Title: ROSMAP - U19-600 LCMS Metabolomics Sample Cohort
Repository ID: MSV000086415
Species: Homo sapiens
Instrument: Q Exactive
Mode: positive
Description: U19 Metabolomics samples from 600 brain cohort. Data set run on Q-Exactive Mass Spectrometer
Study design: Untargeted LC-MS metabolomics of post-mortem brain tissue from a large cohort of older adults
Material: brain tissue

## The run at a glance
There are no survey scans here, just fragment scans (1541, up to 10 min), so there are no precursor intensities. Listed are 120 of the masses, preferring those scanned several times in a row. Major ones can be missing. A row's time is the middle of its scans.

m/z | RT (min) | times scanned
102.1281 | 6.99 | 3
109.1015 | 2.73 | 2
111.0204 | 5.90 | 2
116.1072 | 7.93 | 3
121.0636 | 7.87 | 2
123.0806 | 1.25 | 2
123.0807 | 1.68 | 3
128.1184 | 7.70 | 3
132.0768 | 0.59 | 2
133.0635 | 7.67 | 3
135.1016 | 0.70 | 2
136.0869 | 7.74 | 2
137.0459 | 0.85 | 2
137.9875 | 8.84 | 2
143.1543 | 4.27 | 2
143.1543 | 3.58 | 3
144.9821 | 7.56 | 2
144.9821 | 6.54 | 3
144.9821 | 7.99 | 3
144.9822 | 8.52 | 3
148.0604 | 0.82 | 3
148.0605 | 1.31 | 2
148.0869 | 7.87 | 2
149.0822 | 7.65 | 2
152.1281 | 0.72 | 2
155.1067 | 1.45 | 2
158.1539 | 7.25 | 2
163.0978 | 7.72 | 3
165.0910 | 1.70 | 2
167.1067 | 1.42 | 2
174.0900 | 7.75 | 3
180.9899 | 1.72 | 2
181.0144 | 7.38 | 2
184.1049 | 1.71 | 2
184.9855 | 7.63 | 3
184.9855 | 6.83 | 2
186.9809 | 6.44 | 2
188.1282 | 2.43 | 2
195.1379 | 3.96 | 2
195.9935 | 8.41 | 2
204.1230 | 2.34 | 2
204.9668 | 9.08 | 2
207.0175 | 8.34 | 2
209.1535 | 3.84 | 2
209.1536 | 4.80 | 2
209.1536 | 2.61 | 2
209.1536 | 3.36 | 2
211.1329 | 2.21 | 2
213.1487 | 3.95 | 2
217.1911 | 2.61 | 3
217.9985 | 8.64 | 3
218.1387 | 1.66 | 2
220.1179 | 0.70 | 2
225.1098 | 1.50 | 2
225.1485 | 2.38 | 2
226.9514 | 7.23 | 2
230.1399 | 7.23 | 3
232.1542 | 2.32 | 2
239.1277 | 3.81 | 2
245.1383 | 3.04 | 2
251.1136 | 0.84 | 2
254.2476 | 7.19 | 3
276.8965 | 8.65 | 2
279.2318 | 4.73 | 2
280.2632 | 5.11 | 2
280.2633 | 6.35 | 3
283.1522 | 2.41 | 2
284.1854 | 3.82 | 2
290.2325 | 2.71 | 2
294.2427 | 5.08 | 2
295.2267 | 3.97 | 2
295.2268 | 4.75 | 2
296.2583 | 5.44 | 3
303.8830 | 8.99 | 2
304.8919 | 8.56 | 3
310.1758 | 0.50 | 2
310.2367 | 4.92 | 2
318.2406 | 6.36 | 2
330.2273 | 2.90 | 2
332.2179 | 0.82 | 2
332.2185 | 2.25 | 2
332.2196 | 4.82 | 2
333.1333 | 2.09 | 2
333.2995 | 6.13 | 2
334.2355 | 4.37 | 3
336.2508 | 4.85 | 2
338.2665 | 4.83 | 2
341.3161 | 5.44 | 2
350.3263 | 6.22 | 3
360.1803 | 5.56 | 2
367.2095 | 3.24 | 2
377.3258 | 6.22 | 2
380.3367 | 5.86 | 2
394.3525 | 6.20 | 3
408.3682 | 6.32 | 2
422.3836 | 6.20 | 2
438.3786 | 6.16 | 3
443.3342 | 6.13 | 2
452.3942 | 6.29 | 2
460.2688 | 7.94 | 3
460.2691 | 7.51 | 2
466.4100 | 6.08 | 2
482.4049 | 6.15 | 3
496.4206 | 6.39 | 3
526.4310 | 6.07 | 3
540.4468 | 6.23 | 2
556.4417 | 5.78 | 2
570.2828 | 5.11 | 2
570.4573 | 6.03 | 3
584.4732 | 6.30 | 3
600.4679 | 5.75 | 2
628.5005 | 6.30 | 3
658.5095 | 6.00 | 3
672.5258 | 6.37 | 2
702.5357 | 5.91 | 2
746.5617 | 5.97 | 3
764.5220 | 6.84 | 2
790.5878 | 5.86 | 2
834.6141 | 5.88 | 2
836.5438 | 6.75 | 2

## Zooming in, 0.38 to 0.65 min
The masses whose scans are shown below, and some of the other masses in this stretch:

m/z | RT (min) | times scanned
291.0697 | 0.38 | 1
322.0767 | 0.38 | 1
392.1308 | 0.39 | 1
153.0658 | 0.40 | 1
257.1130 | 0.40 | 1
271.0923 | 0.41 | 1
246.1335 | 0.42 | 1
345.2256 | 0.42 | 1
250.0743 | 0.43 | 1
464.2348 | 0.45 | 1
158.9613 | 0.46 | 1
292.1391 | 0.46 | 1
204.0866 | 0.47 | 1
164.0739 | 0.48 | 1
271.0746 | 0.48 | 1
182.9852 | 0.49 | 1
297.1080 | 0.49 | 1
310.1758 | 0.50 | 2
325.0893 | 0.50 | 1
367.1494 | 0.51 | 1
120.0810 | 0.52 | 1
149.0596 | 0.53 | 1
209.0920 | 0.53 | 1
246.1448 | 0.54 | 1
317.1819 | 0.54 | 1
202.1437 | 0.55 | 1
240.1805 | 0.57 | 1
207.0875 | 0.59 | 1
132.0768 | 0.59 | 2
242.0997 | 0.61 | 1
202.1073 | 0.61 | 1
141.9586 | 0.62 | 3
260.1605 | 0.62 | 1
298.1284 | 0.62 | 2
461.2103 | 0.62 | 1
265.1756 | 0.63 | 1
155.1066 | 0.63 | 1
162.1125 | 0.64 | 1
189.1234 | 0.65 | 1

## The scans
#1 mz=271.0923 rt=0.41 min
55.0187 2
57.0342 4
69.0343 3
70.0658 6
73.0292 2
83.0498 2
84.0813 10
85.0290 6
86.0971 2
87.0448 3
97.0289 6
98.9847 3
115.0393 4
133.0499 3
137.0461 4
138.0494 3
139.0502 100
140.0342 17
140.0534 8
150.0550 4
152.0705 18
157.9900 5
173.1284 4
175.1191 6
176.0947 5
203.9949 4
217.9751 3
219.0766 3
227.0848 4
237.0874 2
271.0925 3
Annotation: Ion C11H15N2O6+, likely [M+H]+ of C11H14N2O6; structure open.
Candidates for C11H14N2O6 [M+H]+, with the chance of each: 0.13 1 Beta-ribofuranosylpyridin-4-one 3-carboxamide, NC(=O)c1cn(C2OC(CO)C(O)C2O)ccc1=O; 0.87 other
Assigned peaks: 70.0658 = C4H8N+; 84.0813 = C5H10N+ (loss of C6H5NO6); 85.0290 = C4H5O2+ (loss of C7H10N2O4); 97.0289 = C5H5O2+ (loss of C6H10N2O4); 139.0502 = C6H7N2O2+ (loss of C5H8O4); 140.0342 = C6H6NO3+ (loss of C5H9NO3); 152.0705 = C8H10NO2+ (loss of C3H5NO4); 271.0925 = precursor

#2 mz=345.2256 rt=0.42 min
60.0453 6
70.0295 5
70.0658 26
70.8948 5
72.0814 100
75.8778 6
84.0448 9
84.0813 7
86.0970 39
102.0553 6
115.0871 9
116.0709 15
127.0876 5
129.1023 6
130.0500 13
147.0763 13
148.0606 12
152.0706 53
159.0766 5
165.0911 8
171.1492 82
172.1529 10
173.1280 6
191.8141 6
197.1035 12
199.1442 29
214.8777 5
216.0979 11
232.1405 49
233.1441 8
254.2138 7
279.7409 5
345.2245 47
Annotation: Fragments with one fitting formula: 171.1492 C9H19N2O+, 152.0706 C8H10NO2+, 130.0500 C5H8NO3+, 129.1023 C6H13N2O+, 116.0709 C5H10NO2+, 115.0871 C5H11N2O+, 102.0553 C4H8NO2+, 86.0970 C5H12N+, 84.0813 C5H10N+, 84.0448 C4H6NO+. Possible markers: 86.0970 (leucine or isoleucine immonium). No confident formula. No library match.

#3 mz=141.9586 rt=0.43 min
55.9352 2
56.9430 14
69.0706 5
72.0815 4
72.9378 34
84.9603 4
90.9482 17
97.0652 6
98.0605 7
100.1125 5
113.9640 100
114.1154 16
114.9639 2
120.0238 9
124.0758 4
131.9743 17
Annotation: Reads as inorganic or metal-containing ion.

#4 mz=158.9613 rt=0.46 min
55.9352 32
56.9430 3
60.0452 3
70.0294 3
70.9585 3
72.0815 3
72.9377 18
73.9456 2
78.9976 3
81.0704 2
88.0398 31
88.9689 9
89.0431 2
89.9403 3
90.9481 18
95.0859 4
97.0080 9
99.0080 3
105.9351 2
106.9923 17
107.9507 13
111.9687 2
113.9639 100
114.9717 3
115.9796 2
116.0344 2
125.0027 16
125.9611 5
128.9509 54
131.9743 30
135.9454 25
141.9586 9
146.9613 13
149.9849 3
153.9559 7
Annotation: Reads as salt cluster ion.

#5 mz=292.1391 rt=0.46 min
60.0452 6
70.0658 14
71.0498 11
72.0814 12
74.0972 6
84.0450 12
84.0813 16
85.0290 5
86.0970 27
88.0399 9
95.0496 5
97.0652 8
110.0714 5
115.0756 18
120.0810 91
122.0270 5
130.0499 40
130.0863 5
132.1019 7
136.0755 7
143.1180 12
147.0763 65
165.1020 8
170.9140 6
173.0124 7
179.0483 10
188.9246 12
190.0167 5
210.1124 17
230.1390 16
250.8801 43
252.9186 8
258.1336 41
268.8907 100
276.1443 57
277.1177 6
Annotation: The ion is C12H22NO7+.

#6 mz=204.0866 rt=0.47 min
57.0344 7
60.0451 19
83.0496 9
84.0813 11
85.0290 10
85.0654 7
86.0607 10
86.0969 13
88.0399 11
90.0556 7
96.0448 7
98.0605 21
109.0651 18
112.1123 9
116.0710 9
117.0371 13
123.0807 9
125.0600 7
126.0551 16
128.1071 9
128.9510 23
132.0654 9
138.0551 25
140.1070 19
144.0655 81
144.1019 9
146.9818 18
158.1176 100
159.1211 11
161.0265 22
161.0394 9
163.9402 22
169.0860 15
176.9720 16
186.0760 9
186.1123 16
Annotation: Ion C8H14NO5+, likely [M+H]+ of C8H13NO5; structure open. Much of the strong signal is not assigned to this ion.

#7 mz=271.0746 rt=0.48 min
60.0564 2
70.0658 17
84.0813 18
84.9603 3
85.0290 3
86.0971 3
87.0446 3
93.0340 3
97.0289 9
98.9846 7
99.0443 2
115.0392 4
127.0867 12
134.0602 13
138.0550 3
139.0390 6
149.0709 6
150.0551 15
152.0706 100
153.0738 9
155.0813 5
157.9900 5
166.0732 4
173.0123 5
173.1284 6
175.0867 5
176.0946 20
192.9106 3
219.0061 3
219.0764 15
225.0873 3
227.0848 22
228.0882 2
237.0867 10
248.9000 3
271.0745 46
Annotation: Ion C11H15N2O4S+, likely [M+H]+ of C11H14N2O4S; structure open.
Candidates for C11H14N2O4S [M+H]+, with the chance of each: 0.23 Cc1ncc(CO)c(C2NC(C(=O)O)CS2)c1O; 0.04 Cc1ncc(CO)c(C=NC(CS)C(=O)O)c1O (in silico); 0.73 other
Assigned peaks: 70.0658 = C4H8N+; 84.0813 = C5H10N+ (loss of C6H5NO4S); 97.0289 = C5H5O2+ (loss of C6H10N2O2S); 127.0867 = C6H11N2O+ (loss of C5H4O3S); 134.0602 = C8H8NO+ (loss of C3H7NO3S); 139.0390 = C7H7O3+ (loss of C4H8N2OS); 149.0709 = C8H9N2O+ (loss of C3H6O3S); 150.0551 = C8H8NO2+ (loss of C3H7NO2S); 152.0706 = C8H10NO2+ (loss of C3H5NO2S); 155.0813 = C7H11N2O2+ (loss of C4H4O2S); 175.0867 = C10H11N2O+ (loss of CH4O3S); 176.0946 = C10H12N2O+•; 219.0764 = C11H11N2O3+; 227.0848 = C10H15N2O2S+ (loss of CO2); 237.0867 = C11H13N2O4+ (loss of H2S); 271.0745 = precursor

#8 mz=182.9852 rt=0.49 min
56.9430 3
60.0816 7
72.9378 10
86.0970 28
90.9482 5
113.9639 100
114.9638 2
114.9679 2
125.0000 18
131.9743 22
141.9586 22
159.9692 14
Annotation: Reads as inorganic or metal-containing ion.

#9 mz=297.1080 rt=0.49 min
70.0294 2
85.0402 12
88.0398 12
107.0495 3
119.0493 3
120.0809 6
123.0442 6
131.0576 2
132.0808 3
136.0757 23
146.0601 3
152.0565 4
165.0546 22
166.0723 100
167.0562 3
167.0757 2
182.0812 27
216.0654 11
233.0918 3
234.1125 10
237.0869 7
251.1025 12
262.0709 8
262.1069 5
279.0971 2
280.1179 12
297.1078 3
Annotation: Tentatively Aspartyltyrosine, NC(CC(=O)O)C(=O)NC(Cc1ccc(O)cc1)C(=O)O or a related isomer (C13H16N2O6, [M+H]+). Class: Carboxylic acids and derivatives.
Assigned peaks: 85.0402 = C3H5N2O+; 88.0398 = C3H6NO2+; 120.0809 = C8H10N+ (loss of C5H7NO6); 123.0442 = C7H7O2+ (loss of C6H10N2O4); 136.0757 = C8H10NO+ (loss of C5H7NO5); 152.0565 = C4H10NO5+ (loss of C9H7NO); 165.0546 = C9H9O3+ (loss of C4H8N2O3); 166.0723 = C5H12NO5+ (loss of C8H5NO); 182.0812 = C9H12NO3+ (loss of C4H5NO3); 216.0654 = C12H10NO3+; 237.0869 = C11H13N2O4+ (loss of C2H4O2); 251.1025 = C12H15N2O4+ (loss of CH2O2); 262.0709 = C13H12NO5+ (loss of H2O + NH3); 297.1078 = precursor

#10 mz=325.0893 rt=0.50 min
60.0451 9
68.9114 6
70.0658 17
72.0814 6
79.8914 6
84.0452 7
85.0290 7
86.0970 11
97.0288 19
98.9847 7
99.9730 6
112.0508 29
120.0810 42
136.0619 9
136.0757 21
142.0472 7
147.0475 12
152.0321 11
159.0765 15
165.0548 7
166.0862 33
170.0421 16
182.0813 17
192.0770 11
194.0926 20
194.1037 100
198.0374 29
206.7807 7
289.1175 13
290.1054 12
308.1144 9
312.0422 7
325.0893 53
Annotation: Fragments with one fitting formula: 159.0765 C6H11N2O3+, 136.0757 C8H10NO+, 136.0619 C5H6N5+, 120.0810 C8H10N+, 112.0508 C4H6N3O+, 97.0288 C5H5O2+, 86.0970 C5H12N+, 85.0290 C4H5O2+. Possible markers: 136.0757 (tyrosine immonium), 120.0810 (phenylalanine immonium). Candidate ion formulas, none certain: C11H13N6O6+, score 0.09. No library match.

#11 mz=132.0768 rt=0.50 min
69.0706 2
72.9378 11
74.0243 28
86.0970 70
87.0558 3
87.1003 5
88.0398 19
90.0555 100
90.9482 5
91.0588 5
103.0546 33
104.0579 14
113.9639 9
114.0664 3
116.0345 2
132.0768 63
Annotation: Likely Creatine, CN(CC(=O)O)C(=N)N (C4H9N3O2, [M+H]+). Class: Carboxylic acids and derivatives.
Candidates for C4H9N3O2 [M+H]+, with the chance of each: 0.85 Creatine, CN(CC(=O)O)C(=N)N; 0.15 other
Assigned peaks: 74.0243 = C2H4NO2+ (loss of C2H6N2); 88.0398 = C3H6NO2+ (loss of CH4N2); 90.0555 = C3H8NO2+ (loss of CH2N2); 132.0768 = precursor

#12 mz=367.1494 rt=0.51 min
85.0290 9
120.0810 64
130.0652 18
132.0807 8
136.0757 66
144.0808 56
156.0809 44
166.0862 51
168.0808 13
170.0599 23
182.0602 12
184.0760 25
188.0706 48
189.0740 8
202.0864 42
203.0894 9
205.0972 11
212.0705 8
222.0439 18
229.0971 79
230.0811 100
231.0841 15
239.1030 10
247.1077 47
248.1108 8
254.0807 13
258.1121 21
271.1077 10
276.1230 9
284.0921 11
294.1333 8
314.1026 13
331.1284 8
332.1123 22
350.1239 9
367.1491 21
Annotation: Ion C17H23N2O7+, likely [M+H]+ of C17H22N2O7; structure open.
Candidates for C17H22N2O7 [M+H]+, with the chance of each: 0.28 Tryptophan 2-C-mannoside, NC(Cc1c(C2OC(CO)C(O)C(O)C2O)[nH]c2ccccc12)C(=O)O; 0.07 1-beta-D-Glucopyranosyl-L-tryptophan, NC(Cc1cn(C2OC(CO)C(O)C(O)C2O)c2ccccc12)C(=O)O; 0.65 other
Assigned peaks: 85.0290 = C4H5O2+; 120.0810 = C8H10N+; 130.0652 = C9H8N+; 132.0807 = C9H10N+; 136.0757 = C8H10NO+; 144.0808 = C10H10N+; 156.0809 = C11H10N+; 166.0862 = C9H12NO2+; 168.0808 = C12H10N+ (loss of C5H13NO7); 170.0599 = C11H8NO+ (loss of C6H15NO6); 182.0602 = C12H8NO+; 184.0760 = C12H10NO+ (loss of C5H13NO6); 188.0706 = C11H10NO2+ (loss of C6H13NO5); 202.0864 = C12H12NO2+ (loss of C5H11NO5); 205.0972 = C11H13N2O2+ (loss of C6H10O5); 229.0971 = C13H13N2O2+ (loss of C4H10O5); 230.0811 = C13H12NO3+ (loss of C4H11NO4); 239.1030 = C11H15N2O4+ (loss of C6H8O3); 247.1077 = C13H15N2O3+ (loss of C4H8O4); 271.1077 = C15H15N2O3+; 276.1230 = C15H18NO4+ (loss of C2H5NO3); 284.0921 = C16H14NO4+; 314.1026 = C17H16NO5+ (loss of 2 H2O + NH3); 350.1239 = C17H20NO7+ (loss of NH3); 367.1491 = precursor

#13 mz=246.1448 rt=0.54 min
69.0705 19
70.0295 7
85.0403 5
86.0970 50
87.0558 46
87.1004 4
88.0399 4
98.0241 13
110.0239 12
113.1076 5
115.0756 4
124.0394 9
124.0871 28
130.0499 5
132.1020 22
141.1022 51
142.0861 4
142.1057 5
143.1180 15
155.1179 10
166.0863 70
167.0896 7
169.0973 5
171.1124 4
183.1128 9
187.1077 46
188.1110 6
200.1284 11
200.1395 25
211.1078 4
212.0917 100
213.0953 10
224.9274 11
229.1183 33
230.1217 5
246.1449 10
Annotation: Ion C10H20N3O4+, likely [M+H]+ of C10H19N3O4; structure open. Class: Carboxylic acids and derivatives.
Candidates for C10H19N3O4 [M+H]+, with the chance of each: 0.18 Asparaginyl-Isoleucine, CCC(C)C(NC(=O)C(N)CC(N)=O)C(=O)O; 0.04 Asn-Leu, CC(C)CC(NC(=O)C(N)CC(N)=O)C(=O)O; 0.78 other
Assigned peaks: 69.0705 = C5H9+ (loss of C5H11N3O4); 70.0295 = C3H4NO+ (loss of C7H16N2O3); 85.0403 = C3H5N2O+ (loss of C7H15NO3); 86.0970 = C5H12N+ (loss of C5H8N2O4); 87.0558 = C3H7N2O+ (loss of C7H13NO3); 98.0241 = C4H4NO2+ (loss of C6H16N2O2); 110.0239 = C5H4NO2+; 113.1076 = C6H13N2+ (loss of C4H7NO4); 115.0756 = C6H11O2+ (loss of C4H9N3O2); 124.0394 = C6H6NO2+; 124.0871 = C6H10N3+ (loss of C4H10O4); 130.0499 = C5H8NO3+ (loss of C5H12N2O); 132.1020 = C6H14NO2+ (loss of C4H6N2O2); 141.1022 = C7H13N2O+ (loss of C3H7NO3); 142.0861 = C7H12NO2+ (loss of C3H8N2O2); 143.1180 = C7H15N2O+ (loss of C3H5NO3); 155.1179 = C8H15N2O+ (loss of C2H5NO3); 166.0863 = C9H12NO2+; 169.0973 = C8H13N2O2+ (loss of C2H7NO2); 171.1124 = C8H15N2O2+ (loss of C2H5NO2); 183.1128 = C9H15N2O2+ (loss of CH5NO2); 187.1077 = C8H15N2O3+ (loss of C2H5NO); 200.1395 = C9H18N3O2+ (loss of CH2O2); 229.1183 = C10H17N2O4+ (loss of NH3); 246.1449 = precursor

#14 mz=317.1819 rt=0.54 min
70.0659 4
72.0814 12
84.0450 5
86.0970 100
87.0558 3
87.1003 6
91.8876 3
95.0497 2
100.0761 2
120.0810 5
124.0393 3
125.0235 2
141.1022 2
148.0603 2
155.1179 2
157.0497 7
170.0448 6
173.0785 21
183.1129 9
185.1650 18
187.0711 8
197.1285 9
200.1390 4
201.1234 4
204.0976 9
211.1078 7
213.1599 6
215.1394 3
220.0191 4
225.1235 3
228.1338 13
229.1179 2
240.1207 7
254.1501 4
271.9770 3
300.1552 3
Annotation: Ion C13H25N4O5+, likely [M+H]+ of C13H24N4O5; structure open.
Assigned peaks: 70.0659 = C4H8N+; 72.0814 = C4H10N+; 84.0450 = C4H6NO+; 86.0970 = C5H12N+; 120.0810 = C8H10N+ (loss of C5H15N3O5); 157.0497 = C7H9O4+ (loss of C6H16N4O); 170.0448 = C7H8NO4+ (loss of C6H17N3O); 183.1129 = C9H15N2O2+ (loss of C4H10N2O3); 185.1650 = C10H21N2O+ (loss of C3H4N2O4); 187.0711 = C7H11N2O4+ (loss of C6H14N2O); 197.1285 = C10H17N2O2+ (loss of C3H8N2O3); 200.1390 = C9H18N3O2+ (loss of C4H7NO3); 204.0976 = C7H14N3O4+ (loss of C6H11NO); 211.1078 = C10H15N2O3+ (loss of C3H10N2O2); 213.1599 = C11H21N2O2+ (loss of C2H4N2O3)

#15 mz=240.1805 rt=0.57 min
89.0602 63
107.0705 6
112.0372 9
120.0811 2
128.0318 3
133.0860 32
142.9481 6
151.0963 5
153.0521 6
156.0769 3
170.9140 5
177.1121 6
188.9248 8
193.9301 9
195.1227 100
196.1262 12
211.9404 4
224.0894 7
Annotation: Likely 3,6,9,12-Tetraoxatetradecan-1-ol, CCOCCOCCOCCOCCO (C10H22O5, [M+NH4]+). Class: Organooxygen compounds.
Candidates for C10H22O5 [M+NH4]+, with the chance of each: 0.71 3,6,9,12-Tetraoxatetradecan-1-ol, CCOCCOCCOCCOCCO; 0.29 other
Assigned peaks: 89.0602 = C4H9O2+; 107.0705 = C4H11O3+ (piece *OCCOCCO); 151.0963 = C6H15O4+ (piece *OCCOCCOCCO); 177.1121 = C8H17O4+; 195.1227 = C8H19O5+ (loss of C2H7N)

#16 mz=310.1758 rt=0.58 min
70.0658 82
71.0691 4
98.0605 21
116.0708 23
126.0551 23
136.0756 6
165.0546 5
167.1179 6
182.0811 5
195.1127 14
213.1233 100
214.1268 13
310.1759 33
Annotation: Likely Pro-Pro-Pro, O=C(O)C1CCCN1C(=O)C1CCCN1C(=O)C1CCCN1 or a close isomer (C15H23N3O4, [M+H]+). Class: Polypeptides.
Assigned peaks: 70.0658 = C4H8N+; 98.0605 = C5H8NO+; 116.0708 = C5H10NO2+ (loss of C10H14N2O2); 126.0551 = C6H8NO2+ (loss of C9H16N2O2); 136.0756 = C8H10NO+ (loss of C7H14N2O3); 165.0546 = C9H9O3+ (loss of C6H15N3O); 167.1179 = C9H15N2O+ (loss of C6H9NO3); 182.0811 = C9H12NO3+ (loss of C6H12N2O); 195.1127 = C10H15N2O2+ (loss of C5H9NO2); 213.1233 = C10H17N2O3+ (loss of C5H7NO); 310.1759 = precursor

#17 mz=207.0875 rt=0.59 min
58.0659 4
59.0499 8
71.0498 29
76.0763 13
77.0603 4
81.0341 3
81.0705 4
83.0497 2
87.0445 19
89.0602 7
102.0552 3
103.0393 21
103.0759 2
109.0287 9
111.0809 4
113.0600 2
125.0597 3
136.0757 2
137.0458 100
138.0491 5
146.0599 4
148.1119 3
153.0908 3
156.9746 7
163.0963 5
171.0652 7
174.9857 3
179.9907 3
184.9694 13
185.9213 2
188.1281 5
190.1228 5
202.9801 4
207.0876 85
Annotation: Ion C9H11N4O2+, likely [M+H]+ of C9H10N4O2; structure open.
Candidates for C9H10N4O2 [M+H]+, with the chance of each: 0.09 CC(=O)CCn1cnc2c(=O)[nH]cnc21 (in silico); 0.05 CC(=O)CCn1cnc2nc[nH]c(=O)c21 (in silico); 0.04 9-(oxolan-2-yl)-1H-purin-6-one, O=c1[nH]cnc2c1ncn2C1CCCO1; 0.03 9-[(Z)-4-hydroxybut-2-enyl]-1H-purin-6-one, O=c1[nH]cnc2c1ncn2CC=CCO; 0.79 other
Assigned peaks: 59.0499 = C3H7O+ (loss of C6H4N4O); 71.0498 = C4H7O+ (loss of C5H4N4O); 81.0705 = C6H9+ (loss of C3H2N4O2); 87.0445 = C4H7O2+ (loss of C5H4N4); 109.0287 = C6H5O2+ (loss of C3H6N4); 111.0809 = C7H11O+ (loss of C2N4O); 137.0458 = C5H5N4O+ (loss of C4H6O); 207.0876 = precursor

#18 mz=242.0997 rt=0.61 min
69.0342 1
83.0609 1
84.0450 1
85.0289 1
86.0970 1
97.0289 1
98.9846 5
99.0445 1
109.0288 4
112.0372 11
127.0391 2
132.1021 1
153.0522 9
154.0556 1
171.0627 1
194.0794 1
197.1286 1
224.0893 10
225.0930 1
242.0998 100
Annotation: Likely pantothenic acid, CC(C)(CO)C(O)C(=O)NCCC(=O)O (C9H17NO5, [M+Na]+).
Candidates for C9H17NO5 [M+Na]+, with the chance of each: 0.79 pantothenic acid, CC(C)(CO)C(O)C(=O)NCCC(=O)O; 0.21 other
Assigned peaks: 69.0342 = C4H5O+ (loss of C5H12NNaO4); 84.0450 = C4H6NO+ (loss of C5H11NaO4); 85.0289 = C4H5O2+ (loss of C5H12NNaO3); 86.0970 = C5H12N+ (loss of C4H5NaO5); 97.0289 = C5H5O2+; 99.0445 = C5H7O2+ (loss of C4H10NNaO3); 109.0288 = C6H5O2+; 112.0372 = C3H7NNaO2+ (loss of C6H10O3); 127.0391 = C6H7O3+; 132.1021 = C6H14NO2+ (loss of C3H3NaO3); 153.0522 = C6H10NaO3+ (loss of C3H7NO2); 171.0627 = C6H12NaO4+ (loss of C3H5NO); 194.0794 = C8H13NNaO3+ (loss of CH4O2); 224.0893 = C9H15NNaO4+ (loss of H2O); 242.0998 = precursor

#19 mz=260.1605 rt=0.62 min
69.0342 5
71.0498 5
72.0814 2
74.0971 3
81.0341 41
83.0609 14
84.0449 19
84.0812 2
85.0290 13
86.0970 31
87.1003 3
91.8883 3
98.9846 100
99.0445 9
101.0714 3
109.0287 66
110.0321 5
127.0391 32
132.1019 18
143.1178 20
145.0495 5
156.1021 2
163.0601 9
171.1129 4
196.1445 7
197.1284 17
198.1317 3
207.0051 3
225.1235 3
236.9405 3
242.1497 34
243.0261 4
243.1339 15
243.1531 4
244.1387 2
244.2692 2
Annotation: Ion C11H22N3O4+, likely [M+H]+ of C11H21N3O4; structure open. Class: Carboxylic acids and derivatives.
Candidates for C11H21N3O4 [M+H]+, with the chance of each: 0.15 Gln-Leu, CC(C)CC(NC(=O)C(N)CCC(N)=O)C(=O)O; 0.85 other
Assigned peaks: 69.0342 = C4H5O+ (loss of C7H17N3O3); 71.0498 = C4H7O+ (loss of C7H15N3O3); 81.0341 = C5H5O+ (loss of C6H17N3O3); 83.0609 = C4H7N2+ (loss of C7H15NO4); 84.0449 = C4H6NO+ (loss of C7H16N2O3); 85.0290 = C4H5O2+ (loss of C7H17N3O2); 86.0970 = C5H12N+ (loss of C6H10N2O4); 99.0445 = C5H7O2+ (loss of C6H15N3O2); 109.0287 = C6H5O2+; 127.0391 = C6H7O3+ (loss of C5H15N3O); 132.1019 = C6H14NO2+ (loss of C5H8N2O2); 143.1178 = C7H15N2O+ (loss of C4H7NO3); 145.0495 = C6H9O4+ (loss of C5H13N3); 196.1445 = C10H18N3O+ (loss of CH2O2 + H2O); 197.1284 = C10H17N2O2+ (loss of CH5NO2); 242.1497 = C11H20N3O3+ (loss of H2O); 243.1339 = C11H19N2O4+ (loss of NH3)

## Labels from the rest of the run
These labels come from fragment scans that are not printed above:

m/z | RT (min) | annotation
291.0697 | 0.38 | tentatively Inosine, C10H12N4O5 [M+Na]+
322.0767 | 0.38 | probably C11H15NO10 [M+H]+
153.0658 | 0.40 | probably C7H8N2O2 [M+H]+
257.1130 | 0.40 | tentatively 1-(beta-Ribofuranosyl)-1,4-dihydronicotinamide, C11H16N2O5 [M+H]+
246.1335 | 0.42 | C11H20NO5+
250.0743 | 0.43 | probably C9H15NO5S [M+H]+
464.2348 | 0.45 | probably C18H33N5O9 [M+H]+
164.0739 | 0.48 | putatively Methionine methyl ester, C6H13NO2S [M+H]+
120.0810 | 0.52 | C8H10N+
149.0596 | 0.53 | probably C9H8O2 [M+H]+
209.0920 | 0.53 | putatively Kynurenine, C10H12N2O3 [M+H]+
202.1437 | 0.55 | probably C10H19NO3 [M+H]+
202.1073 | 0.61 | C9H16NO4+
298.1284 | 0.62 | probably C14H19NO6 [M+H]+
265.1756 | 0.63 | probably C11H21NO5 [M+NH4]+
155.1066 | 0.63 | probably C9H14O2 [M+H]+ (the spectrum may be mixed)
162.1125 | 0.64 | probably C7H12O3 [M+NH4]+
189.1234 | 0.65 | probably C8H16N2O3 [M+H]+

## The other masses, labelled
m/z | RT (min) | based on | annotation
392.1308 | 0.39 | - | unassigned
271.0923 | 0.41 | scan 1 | probably C11H14N2O6 [M+H]+
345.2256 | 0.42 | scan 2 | unassigned
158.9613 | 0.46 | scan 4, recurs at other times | probably a salt cluster ion (perhaps background, or a peak's tail)
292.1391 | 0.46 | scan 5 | probably C12H22NO7+
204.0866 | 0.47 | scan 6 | probably C8H13NO5 [M+H]+ (the spectrum may be mixed)
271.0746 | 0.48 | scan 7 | probably C11H14N2O4S [M+H]+
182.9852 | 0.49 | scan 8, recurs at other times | probably an inorganic or metal-containing ion (perhaps background, or a peak's tail)
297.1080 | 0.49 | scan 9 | tentatively Aspartyltyrosine or an isomer, C13H16N2O6 [M+H]+
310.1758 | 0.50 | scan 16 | likely Pro-Pro-Pro or an isomer, C15H23N3O4 [M+H]+
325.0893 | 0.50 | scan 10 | unassigned
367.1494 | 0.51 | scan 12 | probably C17H22N2O7 [M+H]+
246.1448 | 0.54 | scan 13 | probably C10H19N3O4 [M+H]+
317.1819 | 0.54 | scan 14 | probably C13H24N4O5 [M+H]+
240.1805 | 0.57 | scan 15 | likely 3,6,9,12-Tetraoxatetradecan-1-ol, C10H22O5 [M+NH4]+, usually a lab contaminant
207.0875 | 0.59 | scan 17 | probably C9H10N4O2 [M+H]+
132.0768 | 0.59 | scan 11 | likely Creatine, C4H9N3O2 [M+H]+
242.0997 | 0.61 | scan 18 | likely pantothenic acid, C9H17NO5 [M+Na]+
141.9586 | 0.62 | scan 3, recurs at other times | probably an inorganic or metal-containing ion (perhaps background, or a peak's tail)
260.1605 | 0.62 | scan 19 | probably C11H21N3O4 [M+H]+
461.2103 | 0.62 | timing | probably [2M+Na]+ of the molecule that gives 242.0997 (likely pantothenic acid)

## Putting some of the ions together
- At 0.61 min, 2 masses probably come from one molecule, likely pantothenic acid (C9H17NO5): 242.0997 [M+Na]+ and 461.2103 [2M+Na]+.